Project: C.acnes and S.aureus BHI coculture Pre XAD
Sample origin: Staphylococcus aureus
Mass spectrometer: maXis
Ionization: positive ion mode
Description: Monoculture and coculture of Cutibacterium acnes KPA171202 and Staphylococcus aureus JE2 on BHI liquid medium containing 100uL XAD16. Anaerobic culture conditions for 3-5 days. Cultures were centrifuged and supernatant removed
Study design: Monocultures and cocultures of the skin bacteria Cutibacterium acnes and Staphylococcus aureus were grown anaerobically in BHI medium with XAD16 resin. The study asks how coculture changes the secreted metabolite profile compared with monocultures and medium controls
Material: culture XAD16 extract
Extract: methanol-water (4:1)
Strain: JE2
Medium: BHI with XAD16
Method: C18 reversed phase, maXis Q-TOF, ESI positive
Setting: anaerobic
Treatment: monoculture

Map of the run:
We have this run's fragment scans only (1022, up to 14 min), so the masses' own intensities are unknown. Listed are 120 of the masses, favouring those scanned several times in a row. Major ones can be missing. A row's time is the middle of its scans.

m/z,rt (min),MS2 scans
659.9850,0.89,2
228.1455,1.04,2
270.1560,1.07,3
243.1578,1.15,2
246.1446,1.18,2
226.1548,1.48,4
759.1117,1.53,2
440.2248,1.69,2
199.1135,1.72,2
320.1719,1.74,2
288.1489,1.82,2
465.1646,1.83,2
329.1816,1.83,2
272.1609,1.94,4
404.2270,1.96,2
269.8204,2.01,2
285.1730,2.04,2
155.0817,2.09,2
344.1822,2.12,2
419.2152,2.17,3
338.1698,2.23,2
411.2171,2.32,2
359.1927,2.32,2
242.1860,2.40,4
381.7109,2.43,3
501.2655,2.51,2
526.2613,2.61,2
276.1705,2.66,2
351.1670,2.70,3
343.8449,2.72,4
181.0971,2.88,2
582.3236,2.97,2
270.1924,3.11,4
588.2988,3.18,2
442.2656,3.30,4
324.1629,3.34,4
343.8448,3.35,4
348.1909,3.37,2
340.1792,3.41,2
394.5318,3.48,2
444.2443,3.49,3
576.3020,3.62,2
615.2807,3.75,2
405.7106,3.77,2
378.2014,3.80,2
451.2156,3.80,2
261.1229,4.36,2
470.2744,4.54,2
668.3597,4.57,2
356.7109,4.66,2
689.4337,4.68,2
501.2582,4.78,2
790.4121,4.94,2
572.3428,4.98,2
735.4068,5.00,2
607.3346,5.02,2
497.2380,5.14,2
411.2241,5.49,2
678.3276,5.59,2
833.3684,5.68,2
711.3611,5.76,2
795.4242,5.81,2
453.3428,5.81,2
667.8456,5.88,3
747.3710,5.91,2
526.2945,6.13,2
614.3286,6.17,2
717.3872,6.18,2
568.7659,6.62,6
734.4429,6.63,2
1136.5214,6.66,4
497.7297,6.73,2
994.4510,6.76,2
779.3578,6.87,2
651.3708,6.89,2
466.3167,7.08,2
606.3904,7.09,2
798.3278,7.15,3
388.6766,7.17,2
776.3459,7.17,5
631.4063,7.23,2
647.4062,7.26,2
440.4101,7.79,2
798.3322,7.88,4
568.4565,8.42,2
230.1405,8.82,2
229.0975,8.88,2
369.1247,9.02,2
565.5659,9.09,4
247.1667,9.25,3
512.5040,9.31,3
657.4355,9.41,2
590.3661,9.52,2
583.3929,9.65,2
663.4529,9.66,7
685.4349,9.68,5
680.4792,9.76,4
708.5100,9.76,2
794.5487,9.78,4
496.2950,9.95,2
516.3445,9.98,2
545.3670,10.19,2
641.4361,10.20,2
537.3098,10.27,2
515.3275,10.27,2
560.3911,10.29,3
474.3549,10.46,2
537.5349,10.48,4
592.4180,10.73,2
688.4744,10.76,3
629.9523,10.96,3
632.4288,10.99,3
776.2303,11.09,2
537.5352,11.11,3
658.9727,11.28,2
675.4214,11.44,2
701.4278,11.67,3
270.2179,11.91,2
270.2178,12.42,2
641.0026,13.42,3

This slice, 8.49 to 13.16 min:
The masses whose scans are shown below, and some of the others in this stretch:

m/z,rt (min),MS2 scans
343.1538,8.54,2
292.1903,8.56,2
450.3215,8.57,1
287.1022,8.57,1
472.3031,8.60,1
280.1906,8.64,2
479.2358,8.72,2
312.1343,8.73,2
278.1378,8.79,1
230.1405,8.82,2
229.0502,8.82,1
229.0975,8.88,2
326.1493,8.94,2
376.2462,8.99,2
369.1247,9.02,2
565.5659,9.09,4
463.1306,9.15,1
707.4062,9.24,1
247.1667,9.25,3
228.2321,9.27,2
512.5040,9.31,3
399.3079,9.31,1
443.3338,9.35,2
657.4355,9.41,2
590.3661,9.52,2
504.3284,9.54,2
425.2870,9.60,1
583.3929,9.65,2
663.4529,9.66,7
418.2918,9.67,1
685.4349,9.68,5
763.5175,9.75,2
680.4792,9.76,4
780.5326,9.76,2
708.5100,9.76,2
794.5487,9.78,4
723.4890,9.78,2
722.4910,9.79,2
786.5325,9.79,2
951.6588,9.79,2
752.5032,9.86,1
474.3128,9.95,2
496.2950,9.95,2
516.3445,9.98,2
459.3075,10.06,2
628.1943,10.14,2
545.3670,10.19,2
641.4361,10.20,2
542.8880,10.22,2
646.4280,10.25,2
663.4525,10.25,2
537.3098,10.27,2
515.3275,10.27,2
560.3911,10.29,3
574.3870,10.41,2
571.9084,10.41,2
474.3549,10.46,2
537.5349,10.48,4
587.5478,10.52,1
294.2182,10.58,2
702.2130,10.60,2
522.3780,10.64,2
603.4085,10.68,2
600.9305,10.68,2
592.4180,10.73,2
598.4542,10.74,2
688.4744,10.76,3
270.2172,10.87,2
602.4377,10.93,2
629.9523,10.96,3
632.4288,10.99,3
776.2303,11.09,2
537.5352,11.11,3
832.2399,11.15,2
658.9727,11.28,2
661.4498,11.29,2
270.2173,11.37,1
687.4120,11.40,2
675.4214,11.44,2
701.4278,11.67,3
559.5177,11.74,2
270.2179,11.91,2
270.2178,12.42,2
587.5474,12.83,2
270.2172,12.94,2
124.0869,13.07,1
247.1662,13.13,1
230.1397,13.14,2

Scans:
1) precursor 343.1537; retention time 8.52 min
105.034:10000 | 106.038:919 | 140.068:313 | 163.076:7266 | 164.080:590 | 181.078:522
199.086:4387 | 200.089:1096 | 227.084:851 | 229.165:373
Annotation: Tentatively Di(propylene glycol) dibenzoate, CC(COCC(C)OC(=O)c1ccccc1)OC(=O)c1ccccc1 (C20H22O5, [M+H]+). Estimated probability 0.51. Likely class: Benzene and substituted derivatives.
Structure candidates for C20H22O5 [M+H]+, most likely first:
- Di(propylene glycol) dibenzoate, CC(COCC(C)OC(=O)c1ccccc1)OC(=O)c1ccccc1, p=51%
- 2-(2-benzoyloxypropoxy)propyl benzoate, CC(COC(=O)c1ccccc1)OCC(C)OC(=O)c1ccccc1, p=11%
- 3-(3-benzoyloxypropoxy)propyl benzoate, O=C(OCCCOCCCOC(=O)c1ccccc1)c1ccccc1, p=7%
- 2-(1-benzoyloxypropan-2-yloxy)propyl benzoate, CC(COC(=O)c1ccccc1)OC(C)COC(=O)c1ccccc1, p=6%
- something else, p=25%
Peak formulas, by exact mass:
- 105.034 = C7H5O+
- 163.076 = C10H11O2+

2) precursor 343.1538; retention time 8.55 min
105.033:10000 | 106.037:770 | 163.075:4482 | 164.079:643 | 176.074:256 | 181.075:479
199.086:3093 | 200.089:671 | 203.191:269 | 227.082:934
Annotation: Tentatively Di(propylene glycol) dibenzoate, CC(COCC(C)OC(=O)c1ccccc1)OC(=O)c1ccccc1 (C20H22O5, [M+H]+). Estimated probability 0.57. Likely class: Benzene and substituted derivatives. A better scan would help confirm this.
Structure candidates for C20H22O5 [M+H]+, most likely first:
- Di(propylene glycol) dibenzoate, CC(COCC(C)OC(=O)c1ccccc1)OC(=O)c1ccccc1, p=57%
- 2-(2-benzoyloxypropoxy)propyl benzoate, CC(COC(=O)c1ccccc1)OCC(C)OC(=O)c1ccccc1, p=10%
- 3-(3-benzoyloxypropoxy)propyl benzoate, O=C(OCCCOCCCOC(=O)c1ccccc1)c1ccccc1, p=9%
- 2-(1-benzoyloxypropan-2-yloxy)propyl benzoate, CC(COC(=O)c1ccccc1)OC(C)COC(=O)c1ccccc1, p=8%
- something else, p=16%
Peak formulas, by exact mass:
- 105.033 = C7H5O+
- 163.075 = C10H11O2+

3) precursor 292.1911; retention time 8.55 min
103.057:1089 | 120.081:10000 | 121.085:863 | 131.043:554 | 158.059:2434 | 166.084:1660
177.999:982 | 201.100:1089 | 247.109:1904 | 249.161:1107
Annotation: Ion C17H26NO3+, likely [M+H]+ of C17H25NO3; structure open. Estimated probability 0.93. Likely class: Carboxylic acids and derivatives. A better scan would help confirm this.
Structure candidates for C17H25NO3 [M+H]+, most likely first:
- Phe-C8:0, CCCCCCCC(=O)NC(Cc1ccccc1)C(=O)O, p=17%
- something else, p=83%
Peak formulas, by exact mass:
- 120.081 = C8H10N+

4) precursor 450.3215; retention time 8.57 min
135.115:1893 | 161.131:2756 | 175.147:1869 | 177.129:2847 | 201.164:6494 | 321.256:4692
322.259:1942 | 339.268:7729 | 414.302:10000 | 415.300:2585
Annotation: Ion formula probably C26H44NO5+. Another ion of the same compound would help confirm this.

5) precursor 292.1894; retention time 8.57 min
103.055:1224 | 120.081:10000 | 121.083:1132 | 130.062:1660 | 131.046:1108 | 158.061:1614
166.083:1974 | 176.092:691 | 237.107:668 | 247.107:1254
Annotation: Ion C17H26NO3+, likely [M+H]+ of C17H25NO3; structure open. A better scan would help confirm this. Estimated probability 0.93.
Peak formulas, by exact mass:
- 103.055 = C8H7+
- 120.081 = C8H10N+
- 158.061 = C10H8NO+

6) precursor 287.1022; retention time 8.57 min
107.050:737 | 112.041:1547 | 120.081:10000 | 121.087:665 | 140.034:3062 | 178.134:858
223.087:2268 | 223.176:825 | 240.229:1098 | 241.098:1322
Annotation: Ion formula probably C15H15N2O4+. Estimated probability 0.60.
Peak formulas, by exact mass:
- 120.081 = C8H10N+
- 140.034 = C6H6NO3+
- 223.087 = C14H11N2O+ loss of CH2O2 + H2O
- 241.098 = C14H13N2O2+ loss of CH2O2

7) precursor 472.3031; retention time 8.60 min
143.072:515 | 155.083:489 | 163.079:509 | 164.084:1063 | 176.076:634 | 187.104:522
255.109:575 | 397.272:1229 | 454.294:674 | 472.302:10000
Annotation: Tentatively glycodeoxycholic acid, CC(CCC(=O)NCC(=O)O)C1CCC2C3CCC4CC(O)CCC4(C)C3CC(O)C12C or a related isomer (C26H43NO5, [M+Na]+). Estimated probability 0.60. Likely class: Steroids and steroid derivatives.
Structure candidates for C26H43NO5 [M+Na]+, most likely first:
- glycodeoxycholic acid, CC(CCC(=O)NCC(=O)O)C1CCC2C3CCC4CC(O)CCC4(C)C3CC(O)C12C, p=39%
- Glycohyodeoxycholic acid, CC(CCC(=O)NCC(=O)O)C1CCC2C3CC(O)C4CC(O)CCC4(C)C3CCC12C, p=7%
- something else, p=54%
Peak formulas, by exact mass:
- 143.072 = C8H10NNa+•
- 164.084 = C10H12O2+•
- 397.272 = C24H38NaO3+ loss of C2H5NO2
- 454.294 = C26H41NNaO4+ loss of H2O
- 472.302 = C26H43NNaO5+ precursor

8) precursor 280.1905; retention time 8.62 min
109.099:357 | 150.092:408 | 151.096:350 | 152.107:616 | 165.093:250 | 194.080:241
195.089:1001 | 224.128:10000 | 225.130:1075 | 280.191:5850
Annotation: Ion C16H26NO3+, likely [M+H]+ of C16H25NO3; structure open. Estimated probability 0.96.
Peak formulas, by exact mass:
- 150.092 = C9H12NO+
- 152.107 = C9H14NO+
- 195.089 = C10H13NO3+•
- 224.128 = C12H18NO3+ loss of C4H8
- 280.191 = C16H26NO3+ precursor

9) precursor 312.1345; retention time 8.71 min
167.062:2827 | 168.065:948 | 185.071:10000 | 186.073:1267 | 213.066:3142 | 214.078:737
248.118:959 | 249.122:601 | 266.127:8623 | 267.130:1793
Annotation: Ion formula probably C17H18N3O3+. This spectrum alone may not be enough to confirm it.

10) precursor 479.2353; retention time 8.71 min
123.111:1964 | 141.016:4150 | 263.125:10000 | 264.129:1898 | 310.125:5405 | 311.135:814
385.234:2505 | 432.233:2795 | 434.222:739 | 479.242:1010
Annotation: Ion formula probably C22H36N2NaO8+. Estimated probability 0.77.
Peak formulas, by exact mass:
- 141.016 = C4H6NaO4+
- 263.125 = C13H20NaO4+
- 310.125 = C13H21NNaO6+
- 385.234 = C19H33N2O6+ loss of C3H3NaO2
- 479.242 = C22H36N2NaO8+ precursor

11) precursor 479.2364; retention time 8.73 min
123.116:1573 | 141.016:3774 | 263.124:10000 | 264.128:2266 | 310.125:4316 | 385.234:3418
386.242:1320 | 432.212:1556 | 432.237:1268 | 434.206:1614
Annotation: Ion C22H36N2NaO8+, likely [M+Na]+ of C22H36N2O8; structure open. Estimated probability 0.87.
Peak formulas, by exact mass:
- 141.016 = C4H6NaO4+
- 263.124 = C10H19N2O6+
- 385.234 = C19H33N2O6+ loss of C3H3NaO2
- 386.242 = C19H34N2O6+•

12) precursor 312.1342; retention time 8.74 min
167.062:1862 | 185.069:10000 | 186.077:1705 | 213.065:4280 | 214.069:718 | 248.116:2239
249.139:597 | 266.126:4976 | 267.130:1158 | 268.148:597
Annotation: Ion formula probably C17H18N3O3+. This spectrum alone may not be enough to confirm it.

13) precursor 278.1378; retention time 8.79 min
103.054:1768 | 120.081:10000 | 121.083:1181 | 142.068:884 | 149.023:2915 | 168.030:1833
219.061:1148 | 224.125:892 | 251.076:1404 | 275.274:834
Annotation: Ion C15H20NO4+, likely [M+H]+ of C15H19NO4; structure open. Estimated probability 0.79. Likely class: Carboxylic acids and derivatives.
Peak formulas, by exact mass:
- 103.054 = C8H7+
- 120.081 = C8H10N+
- 149.023 = C8H5O3+
- 168.030 = C7H6NO4+

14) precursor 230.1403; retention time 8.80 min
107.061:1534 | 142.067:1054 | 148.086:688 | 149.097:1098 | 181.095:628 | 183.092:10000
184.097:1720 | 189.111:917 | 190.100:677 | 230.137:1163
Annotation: Ion formula probably C12H16N5+. A better scan would help confirm this.

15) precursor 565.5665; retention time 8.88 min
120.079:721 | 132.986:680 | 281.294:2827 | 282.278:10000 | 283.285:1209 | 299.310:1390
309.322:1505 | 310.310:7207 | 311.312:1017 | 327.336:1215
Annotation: Ion formula C36H73N2O2+; adduct and structure open. A better scan would help confirm this.

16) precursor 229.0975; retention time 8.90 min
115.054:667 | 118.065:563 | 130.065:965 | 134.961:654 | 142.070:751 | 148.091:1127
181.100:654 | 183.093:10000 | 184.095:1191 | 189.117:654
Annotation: Ion formula probably C13H13N2O2+. This spectrum alone may not be enough to confirm it. Estimated probability 0.70.
Structure candidates for C13H12N2O2 [M+H]+, most likely first:
- CC1=NC(C(=O)O)Cc2c1[nH]c1ccccc21, p=38%
- something else, p=62%
Peak formulas, by exact mass:
- 115.054 = C9H7+
- 118.065 = C8H8N+
- 130.065 = C9H8N+ loss of C4H5NO2
- 183.093 = C12H11N2+ loss of CH2O2

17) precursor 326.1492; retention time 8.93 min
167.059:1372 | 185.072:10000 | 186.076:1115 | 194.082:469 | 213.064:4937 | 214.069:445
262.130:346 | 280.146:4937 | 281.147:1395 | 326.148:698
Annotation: Ion C18H20N3O3+, likely [M+H]+ of C18H19N3O3; structure open. A better scan would help confirm this. Estimated probability 0.93.
Structure candidates for C18H19N3O3 [M+H]+, most likely first:
- CCC(C)C(NC(=O)c1cc2c(cn1)[nH]c1ccccc12)C(=O)O, p=10%
- CCC(C)C(NC(=O)c1nccc2c1[nH]c1ccccc12)C(=O)O (in silico), p=9%
- CC(C)CC(NC(=O)c1cc2c(cn1)[nH]c1ccccc12)C(=O)O, p=4%
- something else, p=77%
Peak formulas, by exact mass:
- 167.059 = C8H9NO3+•
- 185.072 = C11H9N2O+
- 194.082 = C10H12NO3+
- 280.146 = C17H18N3O+ loss of CH2O2
- 326.148 = C18H20N3O3+ precursor

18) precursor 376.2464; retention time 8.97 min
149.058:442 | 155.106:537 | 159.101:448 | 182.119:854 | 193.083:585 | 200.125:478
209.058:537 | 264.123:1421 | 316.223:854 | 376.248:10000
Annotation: Ion formula probably C20H35NNaO4+. A better scan would help confirm this.

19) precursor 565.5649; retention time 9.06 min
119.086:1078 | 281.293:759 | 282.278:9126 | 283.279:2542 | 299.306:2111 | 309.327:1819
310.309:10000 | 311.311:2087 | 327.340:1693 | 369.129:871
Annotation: Ion C36H73N2O2+, likely [M+H]+ of C36H72N2O2; structure open. Estimated probability 0.79.
Structure candidates for C36H72N2O2 [M+H]+, most likely first:
- N-[2-(hexadecanoylamino)ethyl]octadecanamide, CCCCCCCCCCCCCCCCCC(=O)NCCNC(=O)CCCCCCCCCCCCCCC, p=31%
- N-[4-(hexadecanoylamino)butyl]hexadecanamide, CCCCCCCCCCCCCCCC(=O)NCCCCNC(=O)CCCCCCCCCCCCCCC, p=10%
- something else, p=59%
Peak formulas, by exact mass:
- 119.086 = C9H11+
- 282.278 = C18H36NO+
- 299.306 = C18H39N2O+
- 309.327 = C20H41N2+
- 310.309 = C20H40NO+

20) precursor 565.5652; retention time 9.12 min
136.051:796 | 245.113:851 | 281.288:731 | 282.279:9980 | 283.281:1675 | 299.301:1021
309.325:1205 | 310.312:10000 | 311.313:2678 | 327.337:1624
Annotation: Ion C36H73N2O2+, likely [M+H]+ of C36H72N2O2; structure open. Estimated probability 0.95. Likely class: Fatty Acyls.
Structure candidates for C36H72N2O2 [M+H]+, most likely first:
- N-[2-(hexadecanoylamino)ethyl]octadecanamide, CCCCCCCCCCCCCCCCCC(=O)NCCNC(=O)CCCCCCCCCCCCCCC, p=62%
- something else, p=38%
Peak formulas, by exact mass:
- 282.279 = C18H36NO+
- 309.325 = C20H41N2+
- 310.312 = C20H40NO+
- 327.337 = C20H43N2O+

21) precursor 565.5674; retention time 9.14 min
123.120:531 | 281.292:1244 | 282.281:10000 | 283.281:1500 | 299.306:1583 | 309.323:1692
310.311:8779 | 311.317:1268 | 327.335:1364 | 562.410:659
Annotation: [M+H]+ of C36H72N2O2; probably N-[2-(hexadecanoylamino)ethyl]octadecanamide, CCCCCCCCCCCCCCCCCC(=O)NCCNC(=O)CCCCCCCCCCCCCCC or a near isomer. Estimated probability 0.73. Likely class: Fatty Acyls. A better scan would help confirm this.
Peak formulas, by exact mass:
- 282.281 = C18H36NO+
- 299.306 = C18H39N2O+
- 310.311 = C20H40NO+

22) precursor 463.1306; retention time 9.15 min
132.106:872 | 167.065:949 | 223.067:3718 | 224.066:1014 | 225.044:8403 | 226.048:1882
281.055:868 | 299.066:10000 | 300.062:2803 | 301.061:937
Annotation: Ion formula C23H22F3N2O3S+; adduct and structure open. Estimated probability 0.92.
Peak formulas, by exact mass:
- 167.065 = C5H12FN2OS+
- 223.067 = C14H8FN2+

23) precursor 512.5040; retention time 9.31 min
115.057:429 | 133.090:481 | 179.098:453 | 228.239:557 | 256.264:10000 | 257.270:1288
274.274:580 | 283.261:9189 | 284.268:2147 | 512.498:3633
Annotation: Ion formula probably C32H66NO3+. A better scan would help confirm this.

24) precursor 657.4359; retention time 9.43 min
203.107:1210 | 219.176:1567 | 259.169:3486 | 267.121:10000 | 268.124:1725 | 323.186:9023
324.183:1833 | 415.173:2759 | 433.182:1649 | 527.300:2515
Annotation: Ion formula probably C39H61O8+. A better scan would help confirm this.

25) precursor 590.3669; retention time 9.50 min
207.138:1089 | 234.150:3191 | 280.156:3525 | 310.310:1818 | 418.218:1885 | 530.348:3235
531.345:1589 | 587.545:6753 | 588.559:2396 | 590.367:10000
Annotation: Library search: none. Formula: undetermined. Losses from the precursor: C2H4O2 to 530.348.

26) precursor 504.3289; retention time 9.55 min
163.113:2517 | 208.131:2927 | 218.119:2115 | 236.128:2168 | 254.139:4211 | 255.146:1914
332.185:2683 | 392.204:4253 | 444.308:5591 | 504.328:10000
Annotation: Ion formula probably C27H47NNaO6+. Estimated probability 0.59.
Peak formulas, by exact mass:
- 163.113 = C11H15O+
- 208.131 = C10H19NNaO2+
- 236.128 = C13H18NO3+
- 254.139 = C13H20NO4+
- 255.146 = C13H21NO4+•
- 392.204 = C19H31NNaO6+
- 444.308 = C25H43NNaO4+ loss of C2H4O2
- 504.328 = C27H47NNaO6+ precursor

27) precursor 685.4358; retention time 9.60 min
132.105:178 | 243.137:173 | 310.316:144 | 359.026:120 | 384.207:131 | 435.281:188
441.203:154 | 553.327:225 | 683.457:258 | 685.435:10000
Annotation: Ion formula C42H63NaO4P+; adduct and structure open. Another ion of the same compound would help confirm this.

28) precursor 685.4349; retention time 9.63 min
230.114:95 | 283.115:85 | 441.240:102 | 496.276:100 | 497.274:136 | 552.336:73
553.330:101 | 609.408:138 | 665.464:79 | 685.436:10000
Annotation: Ion formula probably C42H63NaO4P+. Another ion of the same compound would help confirm this.

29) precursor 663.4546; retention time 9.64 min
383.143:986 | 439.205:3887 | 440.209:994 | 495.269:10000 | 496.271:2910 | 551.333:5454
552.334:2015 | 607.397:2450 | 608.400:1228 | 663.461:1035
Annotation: Ion formula probably C42H64O4P+. Another ion of the same compound would help confirm this.

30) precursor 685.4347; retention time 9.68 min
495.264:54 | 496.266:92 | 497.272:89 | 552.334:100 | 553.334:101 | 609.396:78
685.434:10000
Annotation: Ion formula probably C42H63NaO4P+. Another ion of the same compound would help confirm this.

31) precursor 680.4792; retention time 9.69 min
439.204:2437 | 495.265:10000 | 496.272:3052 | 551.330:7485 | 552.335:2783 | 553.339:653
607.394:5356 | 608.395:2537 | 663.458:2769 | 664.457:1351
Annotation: Likely Tris(2,4-di-tert-butylphenyl)phosphate, CC(C)(C)c1ccc(OP(=O)(Oc2ccc(C(C)(C)C)cc2C(C)(C)C)Oc2ccc(C(C)(C)C)cc2C(C)(C)C)c(C(C)(C)C)c1 (C42H63O4P, [M+NH4]+). Estimated probability 0.80. Likely class: Organic phosphoric acids and derivatives.
Structure candidates for C42H63O4P [M+NH4]+, most likely first:
- Tris(2,4-di-tert-butylphenyl)phosphate, CC(C)(C)c1ccc(OP(=O)(Oc2ccc(C(C)(C)C)cc2C(C)(C)C)Oc2ccc(C(C)(C)C)cc2C(C)(C)C)c(C(C)(C)C)c1, p=80%
- something else, p=20%
Peak formulas, by exact mass:
- 439.204 = C26H32O4P+
- 495.265 = C30H40O4P+
- 551.330 = C34H48O4P+
- 607.394 = C38H56O4P+ loss of C4H11N

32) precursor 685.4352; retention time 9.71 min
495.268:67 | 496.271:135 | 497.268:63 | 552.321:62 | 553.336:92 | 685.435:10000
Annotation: Appears at about the same time as scan 31, and the two masses fit one molecule, C42H63O4P, as [M+NH4]+ there and [M+Na]+ here. So this ion is probably C42H63NaO4P+.

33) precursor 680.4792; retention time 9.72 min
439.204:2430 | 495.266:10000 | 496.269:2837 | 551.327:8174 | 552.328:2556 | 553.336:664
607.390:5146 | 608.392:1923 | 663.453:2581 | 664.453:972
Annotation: Likely Tris(2,4-di-tert-butylphenyl)phosphate, CC(C)(C)c1ccc(OP(=O)(Oc2ccc(C(C)(C)C)cc2C(C)(C)C)Oc2ccc(C(C)(C)C)cc2C(C)(C)C)c(C(C)(C)C)c1 (C42H63O4P, [M+NH4]+). Estimated probability 0.80.
Structure candidates for C42H63O4P [M+NH4]+, most likely first:
- Tris(2,4-di-tert-butylphenyl)phosphate, CC(C)(C)c1ccc(OP(=O)(Oc2ccc(C(C)(C)C)cc2C(C)(C)C)Oc2ccc(C(C)(C)C)cc2C(C)(C)C)c(C(C)(C)C)c1, p=80%
- something else, p=20%
Peak formulas, by exact mass:
- 439.204 = C26H32O4P+
- 495.266 = C30H40O4P+
- 551.327 = C34H48O4P+
- 607.390 = C38H56O4P+ loss of C4H11N
- 663.453 = C42H64O4P+ loss of NH3

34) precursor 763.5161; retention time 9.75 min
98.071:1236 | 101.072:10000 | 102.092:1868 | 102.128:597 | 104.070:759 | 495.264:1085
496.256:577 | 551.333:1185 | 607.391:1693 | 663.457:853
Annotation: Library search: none. Formula: undetermined. Low-mass fragments fit 104.070 C4H10NO2+, 102.128 C6H16N+, 102.092 C5H12NO+, 101.072 C4H9N2O+.

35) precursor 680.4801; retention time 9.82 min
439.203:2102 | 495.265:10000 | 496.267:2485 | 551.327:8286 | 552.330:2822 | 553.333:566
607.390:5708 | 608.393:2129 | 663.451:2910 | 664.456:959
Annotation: Likely Tris(2,4-di-tert-butylphenyl)phosphate, CC(C)(C)c1ccc(OP(=O)(Oc2ccc(C(C)(C)C)cc2C(C)(C)C)Oc2ccc(C(C)(C)C)cc2C(C)(C)C)c(C(C)(C)C)c1 (C42H63O4P, [M+NH4]+). Estimated probability 0.80. Likely class: Organic phosphoric acids and derivatives.
Structure candidates for C42H63O4P [M+NH4]+, most likely first:
- Tris(2,4-di-tert-butylphenyl)phosphate, CC(C)(C)c1ccc(OP(=O)(Oc2ccc(C(C)(C)C)cc2C(C)(C)C)Oc2ccc(C(C)(C)C)cc2C(C)(C)C)c(C(C)(C)C)c1, p=80%
- something else, p=20%
Peak formulas, by exact mass:
- 439.203 = C26H32O4P+
- 495.265 = C30H40O4P+
- 551.327 = C34H48O4P+
- 607.390 = C38H56O4P+ loss of C4H11N

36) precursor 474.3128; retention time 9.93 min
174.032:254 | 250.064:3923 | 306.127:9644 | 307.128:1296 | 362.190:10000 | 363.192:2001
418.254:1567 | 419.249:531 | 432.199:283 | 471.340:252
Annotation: Ion formula probably C28H45NO3P+.

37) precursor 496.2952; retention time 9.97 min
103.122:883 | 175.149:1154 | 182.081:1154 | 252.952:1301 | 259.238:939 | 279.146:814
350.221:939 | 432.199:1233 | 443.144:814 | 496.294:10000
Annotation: Ion formula probably C28H44NNaO3P+. Another ion of the same compound would help confirm this.

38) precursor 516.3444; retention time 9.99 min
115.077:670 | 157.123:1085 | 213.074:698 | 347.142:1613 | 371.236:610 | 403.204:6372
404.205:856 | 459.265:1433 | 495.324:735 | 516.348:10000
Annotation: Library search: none. Formula: undetermined. Low-mass fragments fit 157.123 C9H17O2+.

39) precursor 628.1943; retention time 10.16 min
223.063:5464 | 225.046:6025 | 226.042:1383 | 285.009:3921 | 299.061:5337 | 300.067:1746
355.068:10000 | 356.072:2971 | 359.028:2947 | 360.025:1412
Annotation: Likely siloxane background ion. Estimated probability 0.95.

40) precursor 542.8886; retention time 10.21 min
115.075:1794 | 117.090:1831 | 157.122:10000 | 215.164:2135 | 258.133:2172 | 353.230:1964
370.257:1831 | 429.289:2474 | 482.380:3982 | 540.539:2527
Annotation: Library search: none. Formula: undetermined. Low-mass fragments fit 157.122 C9H17O2+, 115.075 C6H11O2+.

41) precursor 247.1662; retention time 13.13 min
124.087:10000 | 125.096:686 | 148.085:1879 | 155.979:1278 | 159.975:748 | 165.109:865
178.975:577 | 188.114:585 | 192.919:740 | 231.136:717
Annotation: Ion formula C12H19N6+; adduct and structure open. Another ion of the same compound would help confirm this. Estimated probability 0.95.
Peak formulas, by exact mass:
- 124.087 = C6H10N3+
- 231.136 = C11H15N6+ loss of CH4

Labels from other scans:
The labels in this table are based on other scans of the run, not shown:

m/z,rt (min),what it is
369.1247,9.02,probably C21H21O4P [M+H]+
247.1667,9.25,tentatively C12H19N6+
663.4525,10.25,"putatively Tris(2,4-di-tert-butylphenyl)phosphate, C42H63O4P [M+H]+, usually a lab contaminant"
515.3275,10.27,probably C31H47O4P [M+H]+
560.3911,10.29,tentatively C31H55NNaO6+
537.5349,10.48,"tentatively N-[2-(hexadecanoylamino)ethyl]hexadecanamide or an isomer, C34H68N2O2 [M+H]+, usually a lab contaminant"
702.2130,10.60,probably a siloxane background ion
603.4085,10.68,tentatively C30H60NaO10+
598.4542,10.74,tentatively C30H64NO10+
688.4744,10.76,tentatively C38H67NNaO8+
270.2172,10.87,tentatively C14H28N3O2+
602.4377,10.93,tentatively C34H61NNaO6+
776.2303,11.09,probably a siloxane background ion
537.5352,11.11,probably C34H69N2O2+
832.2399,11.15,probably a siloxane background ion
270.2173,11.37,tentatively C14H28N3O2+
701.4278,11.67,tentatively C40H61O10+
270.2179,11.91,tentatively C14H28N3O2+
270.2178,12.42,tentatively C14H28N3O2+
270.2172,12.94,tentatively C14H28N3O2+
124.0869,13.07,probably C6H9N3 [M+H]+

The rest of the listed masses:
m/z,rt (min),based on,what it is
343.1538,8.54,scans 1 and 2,"tentatively Di(propylene glycol) dibenzoate, C20H22O5 [M+H]+, usually a lab contaminant"
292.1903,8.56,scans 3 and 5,probably C17H25NO3 [M+H]+
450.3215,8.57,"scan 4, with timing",probably [M+H]+ of the molecule that gives 472.3031 (tentatively glycodeoxycholic acid or an isomer)
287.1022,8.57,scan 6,tentatively C15H15N2O4+
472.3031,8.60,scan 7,"tentatively glycodeoxycholic acid or an isomer, C26H43NO5 [M+Na]+"
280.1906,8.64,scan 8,probably C16H25NO3 [M+H]+
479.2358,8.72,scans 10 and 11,probably C22H36N2O8 [M+Na]+
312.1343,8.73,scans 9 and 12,tentatively C17H18N3O3+
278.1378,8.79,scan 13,probably C15H19NO4 [M+H]+
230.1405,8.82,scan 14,tentatively C12H16N5+
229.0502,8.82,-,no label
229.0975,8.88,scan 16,tentatively C13H13N2O2+
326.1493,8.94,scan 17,probably C18H19N3O3 [M+H]+
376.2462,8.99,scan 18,tentatively C20H35NNaO4+
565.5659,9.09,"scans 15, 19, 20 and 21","likely N-[2-(hexadecanoylamino)ethyl]octadecanamide or an isomer, C36H72N2O2 [M+H]+, usually a lab contaminant"
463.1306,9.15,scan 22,C23H22F3N2O3S+
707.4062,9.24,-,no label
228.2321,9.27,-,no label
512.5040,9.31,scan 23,tentatively C32H66NO3+
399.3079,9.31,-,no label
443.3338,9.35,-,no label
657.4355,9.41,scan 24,tentatively C39H61O8+
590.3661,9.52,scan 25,no label
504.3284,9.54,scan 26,tentatively C27H47NNaO6+
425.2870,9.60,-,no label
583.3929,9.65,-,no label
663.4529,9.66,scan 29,tentatively C42H64O4P+
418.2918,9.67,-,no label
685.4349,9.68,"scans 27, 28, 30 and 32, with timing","probably [M+Na]+ of the molecule that gives 680.4792 (likely Tris(2,4-di-tert-butylphenyl)phosphate), usually a lab contaminant"
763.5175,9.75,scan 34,no label
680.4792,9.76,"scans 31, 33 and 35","likely Tris(2,4-di-tert-butylphenyl)phosphate, C42H63O4P [M+NH4]+, usually a lab contaminant"
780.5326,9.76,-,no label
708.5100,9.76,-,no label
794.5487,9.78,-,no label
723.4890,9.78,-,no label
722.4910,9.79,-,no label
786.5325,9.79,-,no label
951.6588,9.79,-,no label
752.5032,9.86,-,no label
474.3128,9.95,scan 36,tentatively C28H45NO3P+
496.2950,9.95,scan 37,tentatively C28H44NNaO3P+
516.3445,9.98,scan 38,no label
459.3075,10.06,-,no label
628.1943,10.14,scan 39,probably a siloxane background ion
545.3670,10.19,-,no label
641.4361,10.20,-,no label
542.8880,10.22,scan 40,no label
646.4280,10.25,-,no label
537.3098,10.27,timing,probably [M+Na]+ of the molecule that gives 515.3275 (C31H47O4P)
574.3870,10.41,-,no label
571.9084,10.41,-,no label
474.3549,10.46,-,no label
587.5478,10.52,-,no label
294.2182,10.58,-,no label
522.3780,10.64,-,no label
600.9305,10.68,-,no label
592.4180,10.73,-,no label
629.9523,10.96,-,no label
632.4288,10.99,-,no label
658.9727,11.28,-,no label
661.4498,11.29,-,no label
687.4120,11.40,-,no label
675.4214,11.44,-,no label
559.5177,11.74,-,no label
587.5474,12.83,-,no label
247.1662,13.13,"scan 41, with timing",probably [2M+H]+ of the molecule that gives 124.0869 (C6H9N3)
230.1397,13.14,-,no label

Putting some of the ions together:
- At 8.60 min, 2 masses probably come from one molecule, tentatively glycodeoxycholic acid or an isomer (C26H43NO5): 472.3031 [M+Na]+ and 450.3215 [M+H]+.
- At 9.76 min, 2 masses probably come from one molecule, likely Tris(2,4-di-tert-butylphenyl)phosphate (C42H63O4P), usually a lab contaminant: 680.4792 [M+NH4]+ and 685.4349 [M+Na]+.
- At 10.27 min, 2 masses probably come from one molecule, C31H47O4P: 515.3275 [M+H]+ and 537.3098 [M+Na]+.
- At 13.07 min, 2 masses probably come from one molecule, C6H9N3: 124.0869 [M+H]+ and 247.1662 [2M+H]+.